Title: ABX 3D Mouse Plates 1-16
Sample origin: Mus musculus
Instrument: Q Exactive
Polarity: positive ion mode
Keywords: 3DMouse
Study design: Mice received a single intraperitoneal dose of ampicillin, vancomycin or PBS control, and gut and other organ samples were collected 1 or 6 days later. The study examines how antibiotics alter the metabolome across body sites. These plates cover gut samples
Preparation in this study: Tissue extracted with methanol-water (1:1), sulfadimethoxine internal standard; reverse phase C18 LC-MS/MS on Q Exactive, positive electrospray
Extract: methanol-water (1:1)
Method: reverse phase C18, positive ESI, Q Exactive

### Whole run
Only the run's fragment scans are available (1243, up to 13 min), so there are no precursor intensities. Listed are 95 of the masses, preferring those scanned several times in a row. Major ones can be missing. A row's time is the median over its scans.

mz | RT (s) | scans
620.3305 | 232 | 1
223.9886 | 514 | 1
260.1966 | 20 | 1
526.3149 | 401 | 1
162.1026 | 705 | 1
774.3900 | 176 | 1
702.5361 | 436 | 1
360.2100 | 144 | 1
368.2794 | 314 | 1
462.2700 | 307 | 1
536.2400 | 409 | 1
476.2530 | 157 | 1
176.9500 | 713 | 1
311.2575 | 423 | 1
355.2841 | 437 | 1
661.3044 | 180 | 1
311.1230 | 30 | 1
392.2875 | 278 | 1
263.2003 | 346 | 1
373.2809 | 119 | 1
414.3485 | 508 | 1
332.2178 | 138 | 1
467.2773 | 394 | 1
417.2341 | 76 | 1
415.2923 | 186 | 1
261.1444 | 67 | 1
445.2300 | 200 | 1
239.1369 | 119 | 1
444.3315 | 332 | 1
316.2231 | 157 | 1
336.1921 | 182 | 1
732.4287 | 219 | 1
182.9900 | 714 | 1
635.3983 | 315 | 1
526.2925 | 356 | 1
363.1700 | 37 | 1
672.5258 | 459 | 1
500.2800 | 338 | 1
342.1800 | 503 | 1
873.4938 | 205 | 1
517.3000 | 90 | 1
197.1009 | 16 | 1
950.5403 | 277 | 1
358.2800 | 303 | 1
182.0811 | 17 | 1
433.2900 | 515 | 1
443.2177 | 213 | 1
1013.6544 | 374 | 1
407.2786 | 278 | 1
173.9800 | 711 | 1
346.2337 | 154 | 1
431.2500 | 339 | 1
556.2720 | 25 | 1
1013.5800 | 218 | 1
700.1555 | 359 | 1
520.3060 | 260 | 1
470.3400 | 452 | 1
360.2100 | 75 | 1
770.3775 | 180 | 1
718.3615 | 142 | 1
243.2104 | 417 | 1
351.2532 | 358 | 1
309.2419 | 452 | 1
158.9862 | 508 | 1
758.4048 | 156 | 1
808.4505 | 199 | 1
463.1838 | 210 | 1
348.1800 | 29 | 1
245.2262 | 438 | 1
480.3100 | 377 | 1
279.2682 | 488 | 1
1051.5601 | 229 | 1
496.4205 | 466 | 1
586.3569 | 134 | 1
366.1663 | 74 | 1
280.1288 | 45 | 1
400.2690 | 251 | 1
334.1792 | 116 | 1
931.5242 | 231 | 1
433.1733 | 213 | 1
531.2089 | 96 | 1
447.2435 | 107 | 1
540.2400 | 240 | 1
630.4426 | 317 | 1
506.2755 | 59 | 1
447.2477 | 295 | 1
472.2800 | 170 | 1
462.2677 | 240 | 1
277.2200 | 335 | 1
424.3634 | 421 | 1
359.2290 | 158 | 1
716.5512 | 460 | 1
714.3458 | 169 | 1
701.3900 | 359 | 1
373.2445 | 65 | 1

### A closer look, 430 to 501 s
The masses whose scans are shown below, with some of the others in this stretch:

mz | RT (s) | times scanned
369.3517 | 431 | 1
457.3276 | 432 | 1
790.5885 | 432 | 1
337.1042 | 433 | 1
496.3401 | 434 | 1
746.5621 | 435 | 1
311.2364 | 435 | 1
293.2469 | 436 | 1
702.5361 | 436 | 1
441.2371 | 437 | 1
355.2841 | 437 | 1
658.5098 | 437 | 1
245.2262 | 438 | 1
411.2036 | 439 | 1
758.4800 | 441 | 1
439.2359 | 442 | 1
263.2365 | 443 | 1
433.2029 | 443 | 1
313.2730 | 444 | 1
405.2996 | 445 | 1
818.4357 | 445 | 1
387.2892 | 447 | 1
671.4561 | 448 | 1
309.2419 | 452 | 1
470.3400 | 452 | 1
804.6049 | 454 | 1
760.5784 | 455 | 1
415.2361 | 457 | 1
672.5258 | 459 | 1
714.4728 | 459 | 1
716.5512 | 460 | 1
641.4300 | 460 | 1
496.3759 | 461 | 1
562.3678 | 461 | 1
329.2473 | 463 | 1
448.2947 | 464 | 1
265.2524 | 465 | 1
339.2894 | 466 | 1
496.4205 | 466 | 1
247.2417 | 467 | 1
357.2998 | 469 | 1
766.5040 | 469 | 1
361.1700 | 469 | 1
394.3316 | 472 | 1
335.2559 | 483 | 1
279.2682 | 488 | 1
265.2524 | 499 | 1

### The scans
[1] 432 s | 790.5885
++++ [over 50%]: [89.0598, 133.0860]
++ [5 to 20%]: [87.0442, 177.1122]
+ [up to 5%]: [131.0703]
Ion formula probably C39H84NO14+.
Assigned peaks:
- 177.1122 C8H17O4+
- 133.0860 C6H13O3+
- 89.0598 C4H9O2+
- 87.0442 C4H7O2+
Structure candidates for C39H80O14 [M+NH4]+, most likely first:
- 47% CCCCCCCCCCCCCOCCOCCOCCOCCOCCOCCOCCOCCOCCOCCOCCOCCOCCO
- 53% other

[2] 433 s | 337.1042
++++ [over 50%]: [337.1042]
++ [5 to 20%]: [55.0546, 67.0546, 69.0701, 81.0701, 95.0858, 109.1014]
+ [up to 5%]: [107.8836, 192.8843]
Ion formula probably C18H18NaO5+.
Assigned peaks:
- 337.1042 C18H18NaO5+ (precursor)
- 109.1014 C8H13+
- 95.0858 C7H11+
- 81.0701 C6H9+
- 69.0701 C5H9+
- 67.0546 C5H7+
- 55.0546 C4H7+

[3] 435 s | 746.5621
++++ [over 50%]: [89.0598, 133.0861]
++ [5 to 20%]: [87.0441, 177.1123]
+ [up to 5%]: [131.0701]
Ion C37H80NO13+, likely [M+NH4]+ of C37H76O13; structure open. Class: Organooxygen compounds.
Assigned peaks:
- 177.1123 C8H17O4+
- 133.0861 C6H13O3+
- 89.0598 C4H9O2+
- 87.0441 C4H7O2+
Structure candidates for C37H76O13 [M+NH4]+, most likely first:
- 46% CCCCCCCCCCCCCOCCOCCOCCOCCOCCOCCOCCOCCOCCOCCOCCOCCO
- 4% CC(C)CCCCCCCCCCOCCOCCOCCOCCOCCOCCOCCOCCOCCOCCOCCOCCO
- 50% other

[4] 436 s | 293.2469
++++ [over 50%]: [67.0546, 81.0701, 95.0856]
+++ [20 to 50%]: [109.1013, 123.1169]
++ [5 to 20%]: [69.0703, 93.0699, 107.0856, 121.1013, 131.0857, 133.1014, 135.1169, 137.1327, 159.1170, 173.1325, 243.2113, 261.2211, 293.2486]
A weak lead: FA 18:3 methyl ester, C19H32O2, [M+H]+.
Assigned peaks:
- 293.2486 C19H33O2+ (precursor)
- 261.2211 C18H29O+ loss of CH4O
- 243.2113 C18H27+
- 159.1170 C12H15+
- 137.1327 C10H17+
- 135.1169 C10H15+
- 133.1014 C10H13+
- 131.0857 C10H11+
- 123.1169 C9H15+
- 121.1013 C9H13+
- 109.1013 C8H13+
- 107.0856 C8H11+
- 95.0856 C7H11+
- 93.0699 C7H9+
- 81.0701 C6H9+
- 69.0703 C5H9+
- 67.0546 C5H7+

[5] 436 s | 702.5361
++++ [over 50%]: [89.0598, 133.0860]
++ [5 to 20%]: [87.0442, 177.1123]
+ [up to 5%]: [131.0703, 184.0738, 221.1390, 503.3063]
Ion formula probably C35H76NO12+.
Assigned peaks:
- 177.1123 C8H17O4+
- 133.0860 C6H13O3+
- 89.0598 C4H9O2+
- 87.0442 C4H7O2+
Structure candidates for C35H72O12 [M+NH4]+, most likely first:
- 41% CCCCCCCCCCCCCOCCOCCOCCOCCOCCOCCOCCOCCOCCOCCOCCO
- 59% other

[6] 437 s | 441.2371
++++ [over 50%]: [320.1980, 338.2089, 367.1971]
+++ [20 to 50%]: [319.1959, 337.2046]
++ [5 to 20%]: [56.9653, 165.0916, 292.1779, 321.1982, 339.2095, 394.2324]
Ion formula probably C21H39NaO6P+. Another ion of the same compound would help confirm this.

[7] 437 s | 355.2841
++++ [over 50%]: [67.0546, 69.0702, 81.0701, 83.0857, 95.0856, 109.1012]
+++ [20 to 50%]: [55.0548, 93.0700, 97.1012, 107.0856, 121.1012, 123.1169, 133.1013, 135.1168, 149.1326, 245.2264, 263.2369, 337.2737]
Ion C21H39O4+, likely [M+H]+ of C21H38O4; structure open.
Assigned peaks:
- 337.2737 C21H37O3+ loss of H2O
- 263.2369 C18H31O+ loss of C3H8O3
- 245.2264 C18H29+
- 149.1326 C11H17+
- 135.1168 C10H15+
- 133.1013 C10H13+
- 123.1169 C9H15+
- 121.1012 C9H13+
- 109.1012 C8H13+
- 107.0856 C8H11+
- 97.1012 C7H13+
- 95.0856 C7H11+
- 93.0700 C7H9+
- 83.0857 C6H11+
- 81.0701 C6H9+
- 69.0702 C5H9+
- 67.0546 C5H7+
- 55.0548 C4H7+

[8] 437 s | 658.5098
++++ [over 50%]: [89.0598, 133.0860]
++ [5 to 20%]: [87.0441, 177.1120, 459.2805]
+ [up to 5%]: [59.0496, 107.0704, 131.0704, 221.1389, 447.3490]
Ion C33H72NO11+, likely [M+NH4]+ of C33H68O11; structure open. Class: Organooxygen compounds.
Assigned peaks:
- 459.2805 C20H43O11+
- 177.1120 C8H17O4+
- 133.0860 C6H13O3+
- 89.0598 C4H9O2+
- 87.0441 C4H7O2+
Structure candidates for C33H68O11 [M+NH4]+, most likely first:
- 23% C13-Alcohol-10-ethoxylate, CCCCCCCCCCCCCOCCOCCOCCOCCOCCOCCOCCOCCOCCOCCO
- 20% CCCCCCCCCCCC(C)OCCOCCOCCOCCOCCOCCOCCOCCOCCOCCO
- 5% CC(C)CCCCCCCCCCOCCOCCOCCOCCOCCOCCOCCOCCOCCOCCO
- 52% other

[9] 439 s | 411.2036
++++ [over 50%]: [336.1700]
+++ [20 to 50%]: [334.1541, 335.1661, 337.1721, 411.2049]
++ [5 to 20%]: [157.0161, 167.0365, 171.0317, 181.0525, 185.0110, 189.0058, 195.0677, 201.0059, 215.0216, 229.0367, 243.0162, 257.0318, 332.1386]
Likely metal adduct ion.

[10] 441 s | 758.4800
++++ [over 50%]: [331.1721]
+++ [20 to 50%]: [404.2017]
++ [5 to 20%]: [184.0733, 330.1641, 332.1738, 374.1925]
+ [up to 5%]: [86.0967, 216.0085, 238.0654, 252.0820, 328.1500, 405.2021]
Tentative formulas, best first: C38H68N3O12+, score 0.08.

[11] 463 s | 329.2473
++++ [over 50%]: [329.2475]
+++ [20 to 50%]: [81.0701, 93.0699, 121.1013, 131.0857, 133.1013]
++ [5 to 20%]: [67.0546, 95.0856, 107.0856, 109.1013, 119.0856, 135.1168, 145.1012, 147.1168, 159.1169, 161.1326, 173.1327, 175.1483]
Composition C22H33O2+; not identified further.
Assigned peaks:
- 329.2475 C22H33O2+ (precursor)
- 175.1483 C13H19+
- 173.1327 C13H17+
- 161.1326 C12H17+
- 159.1169 C12H15+
- 147.1168 C11H15+
- 145.1012 C11H13+
- 135.1168 C10H15+
- 133.1013 C10H13+
- 131.0857 C10H11+
- 121.1013 C9H13+
- 119.0856 C9H11+
- 109.1013 C8H13+
- 107.0856 C8H11+
- 95.0856 C7H11+
- 93.0699 C7H9+
- 81.0701 C6H9+
- 67.0546 C5H7+

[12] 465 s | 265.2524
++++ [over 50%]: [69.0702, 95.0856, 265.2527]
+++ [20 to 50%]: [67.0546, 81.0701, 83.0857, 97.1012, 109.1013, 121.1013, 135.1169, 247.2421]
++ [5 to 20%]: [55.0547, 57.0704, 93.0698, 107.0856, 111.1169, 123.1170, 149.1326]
Composition C18H33O+; not identified further. Class: Fatty Acyls.
Assigned peaks:
- 265.2527 C18H33O+ (precursor)
- 247.2421 C18H31+ loss of H2O
- 149.1326 C11H17+
- 135.1169 C10H15+
- 123.1170 C9H15+
- 121.1013 C9H13+
- 111.1169 C8H15+
- 109.1013 C8H13+
- 107.0856 C8H11+
- 97.1012 C7H13+
- 95.0856 C7H11+
- 93.0698 C7H9+
- 83.0857 C6H11+
- 81.0701 C6H9+
- 69.0702 C5H9+
- 67.0546 C5H7+
- 57.0704 C4H9+
- 55.0547 C4H7+

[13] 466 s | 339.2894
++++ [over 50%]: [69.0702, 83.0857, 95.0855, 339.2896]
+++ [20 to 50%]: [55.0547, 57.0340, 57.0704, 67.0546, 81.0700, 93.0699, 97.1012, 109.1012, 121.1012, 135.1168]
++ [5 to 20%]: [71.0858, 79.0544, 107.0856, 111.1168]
Composition C21H39O3+; not identified further. Class: Glycerolipids.
Assigned peaks:
- 339.2896 C21H39O3+ (precursor)
- 135.1168 C10H15+
- 121.1012 C9H13+
- 111.1168 C8H15+
- 109.1012 C8H13+
- 107.0856 C8H11+
- 97.1012 C7H13+
- 95.0855 C7H11+
- 93.0699 C7H9+
- 83.0857 C6H11+
- 81.0700 C6H9+
- 79.0544 C6H7+
- 71.0858 C5H11+
- 69.0702 C5H9+
- 67.0546 C5H7+
- 57.0704 C4H9+
- 57.0340 C3H5O+
- 55.0547 C4H7+

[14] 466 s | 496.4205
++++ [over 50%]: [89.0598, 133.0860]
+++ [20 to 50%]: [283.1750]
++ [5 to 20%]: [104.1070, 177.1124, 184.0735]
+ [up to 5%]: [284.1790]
Ion C26H58NO7+, likely [M+NH4]+ of C26H54O7; structure open.
Assigned peaks:
- 283.1750 C12H27O7+

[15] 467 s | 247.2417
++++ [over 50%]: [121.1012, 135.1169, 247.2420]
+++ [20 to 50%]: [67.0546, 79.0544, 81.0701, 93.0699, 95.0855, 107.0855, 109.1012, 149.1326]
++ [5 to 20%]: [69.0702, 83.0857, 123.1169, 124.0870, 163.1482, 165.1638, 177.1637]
Composition C18H31+; not identified further.
Assigned peaks:
- 247.2420 C18H31+ (precursor)
- 177.1637 C13H21+ loss of C5H10
- 165.1638 C12H21+ loss of C6H10
- 163.1482 C12H19+ loss of C6H12
- 149.1326 C11H17+ loss of C7H14
- 135.1169 C10H15+
- 123.1169 C9H15+
- 121.1012 C9H13+
- 109.1012 C8H13+
- 107.0855 C8H11+
- 95.0855 C7H11+
- 93.0699 C7H9+
- 83.0857 C6H11+
- 81.0701 C6H9+
- 79.0544 C6H7+
- 69.0702 C5H9+
- 67.0546 C5H7+

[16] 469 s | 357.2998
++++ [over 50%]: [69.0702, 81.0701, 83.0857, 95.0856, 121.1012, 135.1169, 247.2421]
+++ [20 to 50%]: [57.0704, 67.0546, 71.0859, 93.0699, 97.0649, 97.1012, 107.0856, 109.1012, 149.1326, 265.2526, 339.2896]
A weak lead: MG 18:1, C21H40O4, [M+H]+.
Assigned peaks:
- 339.2896 C21H39O3+ loss of H2O
- 265.2526 C18H33O+ loss of C3H8O3
- 247.2421 C18H31+
- 149.1326 C11H17+
- 135.1169 C10H15+
- 121.1012 C9H13+
- 109.1012 C8H13+
- 107.0856 C8H11+
- 97.1012 C7H13+
- 97.0649 C6H9O+
- 95.0856 C7H11+
- 93.0699 C7H9+
- 83.0857 C6H11+
- 81.0701 C6H9+
- 71.0859 C5H11+
- 69.0702 C5H9+
- 67.0546 C5H7+
- 57.0704 C4H9+

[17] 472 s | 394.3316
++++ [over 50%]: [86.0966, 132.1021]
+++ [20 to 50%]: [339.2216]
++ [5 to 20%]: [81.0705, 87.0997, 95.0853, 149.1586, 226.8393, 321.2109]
FA 18:2 amide of leucine, C24H43NO3, [M+H]+ (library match).
Assigned peaks:
- 132.1021 C6H14NO2+
- 95.0853 C7H11+
- 86.0966 C5H12N+
- 81.0705 C6H9+

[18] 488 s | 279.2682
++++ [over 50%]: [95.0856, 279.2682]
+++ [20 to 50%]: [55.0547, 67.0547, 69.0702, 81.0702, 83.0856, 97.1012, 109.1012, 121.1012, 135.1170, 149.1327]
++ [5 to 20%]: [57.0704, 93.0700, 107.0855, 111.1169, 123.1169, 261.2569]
Composition C19H35O+; not identified further.
Assigned peaks:
- 279.2682 C19H35O+ (precursor)
- 261.2569 C19H33+ loss of H2O
- 149.1327 C11H17+
- 135.1170 C10H15+
- 123.1169 C9H15+
- 121.1012 C9H13+
- 111.1169 C8H15+
- 109.1012 C8H13+
- 107.0855 C8H11+
- 97.1012 C7H13+
- 95.0856 C7H11+
- 93.0700 C7H9+
- 83.0856 C6H11+
- 81.0702 C6H9+
- 69.0702 C5H9+
- 67.0547 C5H7+
- 57.0704 C4H9+
- 55.0547 C4H7+

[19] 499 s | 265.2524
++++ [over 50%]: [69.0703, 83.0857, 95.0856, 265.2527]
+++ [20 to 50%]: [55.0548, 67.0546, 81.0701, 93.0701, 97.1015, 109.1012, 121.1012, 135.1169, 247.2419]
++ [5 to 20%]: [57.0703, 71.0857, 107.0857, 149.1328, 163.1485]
Lipid FA 18:1 (C18H34O2, [M+H-H2O]+), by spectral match. The chain is known only by its carbons and double bonds. Class: fatty acid.
Assigned peaks:
- 265.2527 C18H33O+ (precursor)
- 247.2419 C18H31+ loss of H2O
- 163.1485 C12H19+
- 149.1328 C11H17+
- 135.1169 C10H15+
- 121.1012 C9H13+
- 109.1012 C8H13+
- 107.0857 C8H11+
- 97.1015 C7H13+
- 95.0856 C7H11+
- 93.0701 C7H9+
- 83.0857 C6H11+
- 81.0701 C6H9+
- 71.0857 C5H11+
- 69.0703 C5H9+
- 67.0546 C5H7+
- 57.0703 C4H9+
- 55.0548 C4H7+

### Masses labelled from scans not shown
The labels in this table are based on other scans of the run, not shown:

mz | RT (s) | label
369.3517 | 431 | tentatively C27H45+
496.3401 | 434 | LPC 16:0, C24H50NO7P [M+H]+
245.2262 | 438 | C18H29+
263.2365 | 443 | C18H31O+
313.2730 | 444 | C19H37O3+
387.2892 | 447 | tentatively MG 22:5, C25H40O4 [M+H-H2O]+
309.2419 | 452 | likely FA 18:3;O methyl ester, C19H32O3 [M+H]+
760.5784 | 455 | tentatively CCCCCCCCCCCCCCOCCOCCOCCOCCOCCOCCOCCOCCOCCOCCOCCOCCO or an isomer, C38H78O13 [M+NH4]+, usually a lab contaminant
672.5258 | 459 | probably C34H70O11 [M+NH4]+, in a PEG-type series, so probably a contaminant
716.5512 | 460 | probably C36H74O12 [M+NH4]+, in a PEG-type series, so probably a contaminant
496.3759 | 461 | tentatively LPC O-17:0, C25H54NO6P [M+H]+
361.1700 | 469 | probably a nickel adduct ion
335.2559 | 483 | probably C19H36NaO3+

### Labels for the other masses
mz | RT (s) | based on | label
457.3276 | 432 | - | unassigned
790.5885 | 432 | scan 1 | tentatively C39H84NO14+
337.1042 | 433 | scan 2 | tentatively C18H18NaO5+
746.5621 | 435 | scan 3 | probably C37H76O13 [M+NH4]+
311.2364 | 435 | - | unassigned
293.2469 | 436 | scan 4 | tentatively FA 18:3 methyl ester, C19H32O2 [M+H]+
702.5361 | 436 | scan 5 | tentatively C35H76NO12+
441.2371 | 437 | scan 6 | tentatively C21H39NaO6P+
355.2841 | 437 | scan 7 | probably C21H38O4 [M+H]+
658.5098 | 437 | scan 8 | probably C33H68O11 [M+NH4]+
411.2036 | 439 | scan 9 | probably a metal adduct ion
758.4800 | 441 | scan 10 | unassigned
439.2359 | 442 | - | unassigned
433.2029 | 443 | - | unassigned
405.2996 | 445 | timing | probably [M+H]+ of the molecule that gives 387.2892 (tentatively MG 22:5)
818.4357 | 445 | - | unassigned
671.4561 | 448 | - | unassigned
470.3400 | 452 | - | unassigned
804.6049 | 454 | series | probably a PEG-type polymer or detergent, one of a series 44.026 Da apart in neutral mass
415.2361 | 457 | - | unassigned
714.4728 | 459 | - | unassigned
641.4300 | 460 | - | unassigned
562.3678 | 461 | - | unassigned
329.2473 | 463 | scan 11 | C22H33O2+
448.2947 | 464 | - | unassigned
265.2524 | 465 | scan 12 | C18H33O+
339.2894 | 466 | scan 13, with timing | probably [M+H-H2O]+ of the molecule that gives 357.2998 (tentatively MG 18:1)
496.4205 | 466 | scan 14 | probably C26H54O7 [M+NH4]+, in a PEG-type series, so probably a contaminant
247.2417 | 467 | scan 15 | C18H31+
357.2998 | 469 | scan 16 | tentatively MG 18:1, C21H40O4 [M+H]+
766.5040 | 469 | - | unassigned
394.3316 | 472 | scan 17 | putatively FA 18:2 amide of leucine, C24H43NO3 [M+H]+
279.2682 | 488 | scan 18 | C19H35O+
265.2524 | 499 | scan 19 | putatively FA 18:1, C18H34O2 [M+H-H2O]+

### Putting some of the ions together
- At 447 s, 2 masses probably come from one molecule, tentatively MG 22:5 (C25H40O4): 387.2892 [M+H-H2O]+ and 405.2996 [M+H]+.
- At 469 s, 2 masses probably come from one molecule, tentatively MG 18:1 (C21H40O4): 357.2998 [M+H]+ and 339.2894 [M+H-H2O]+.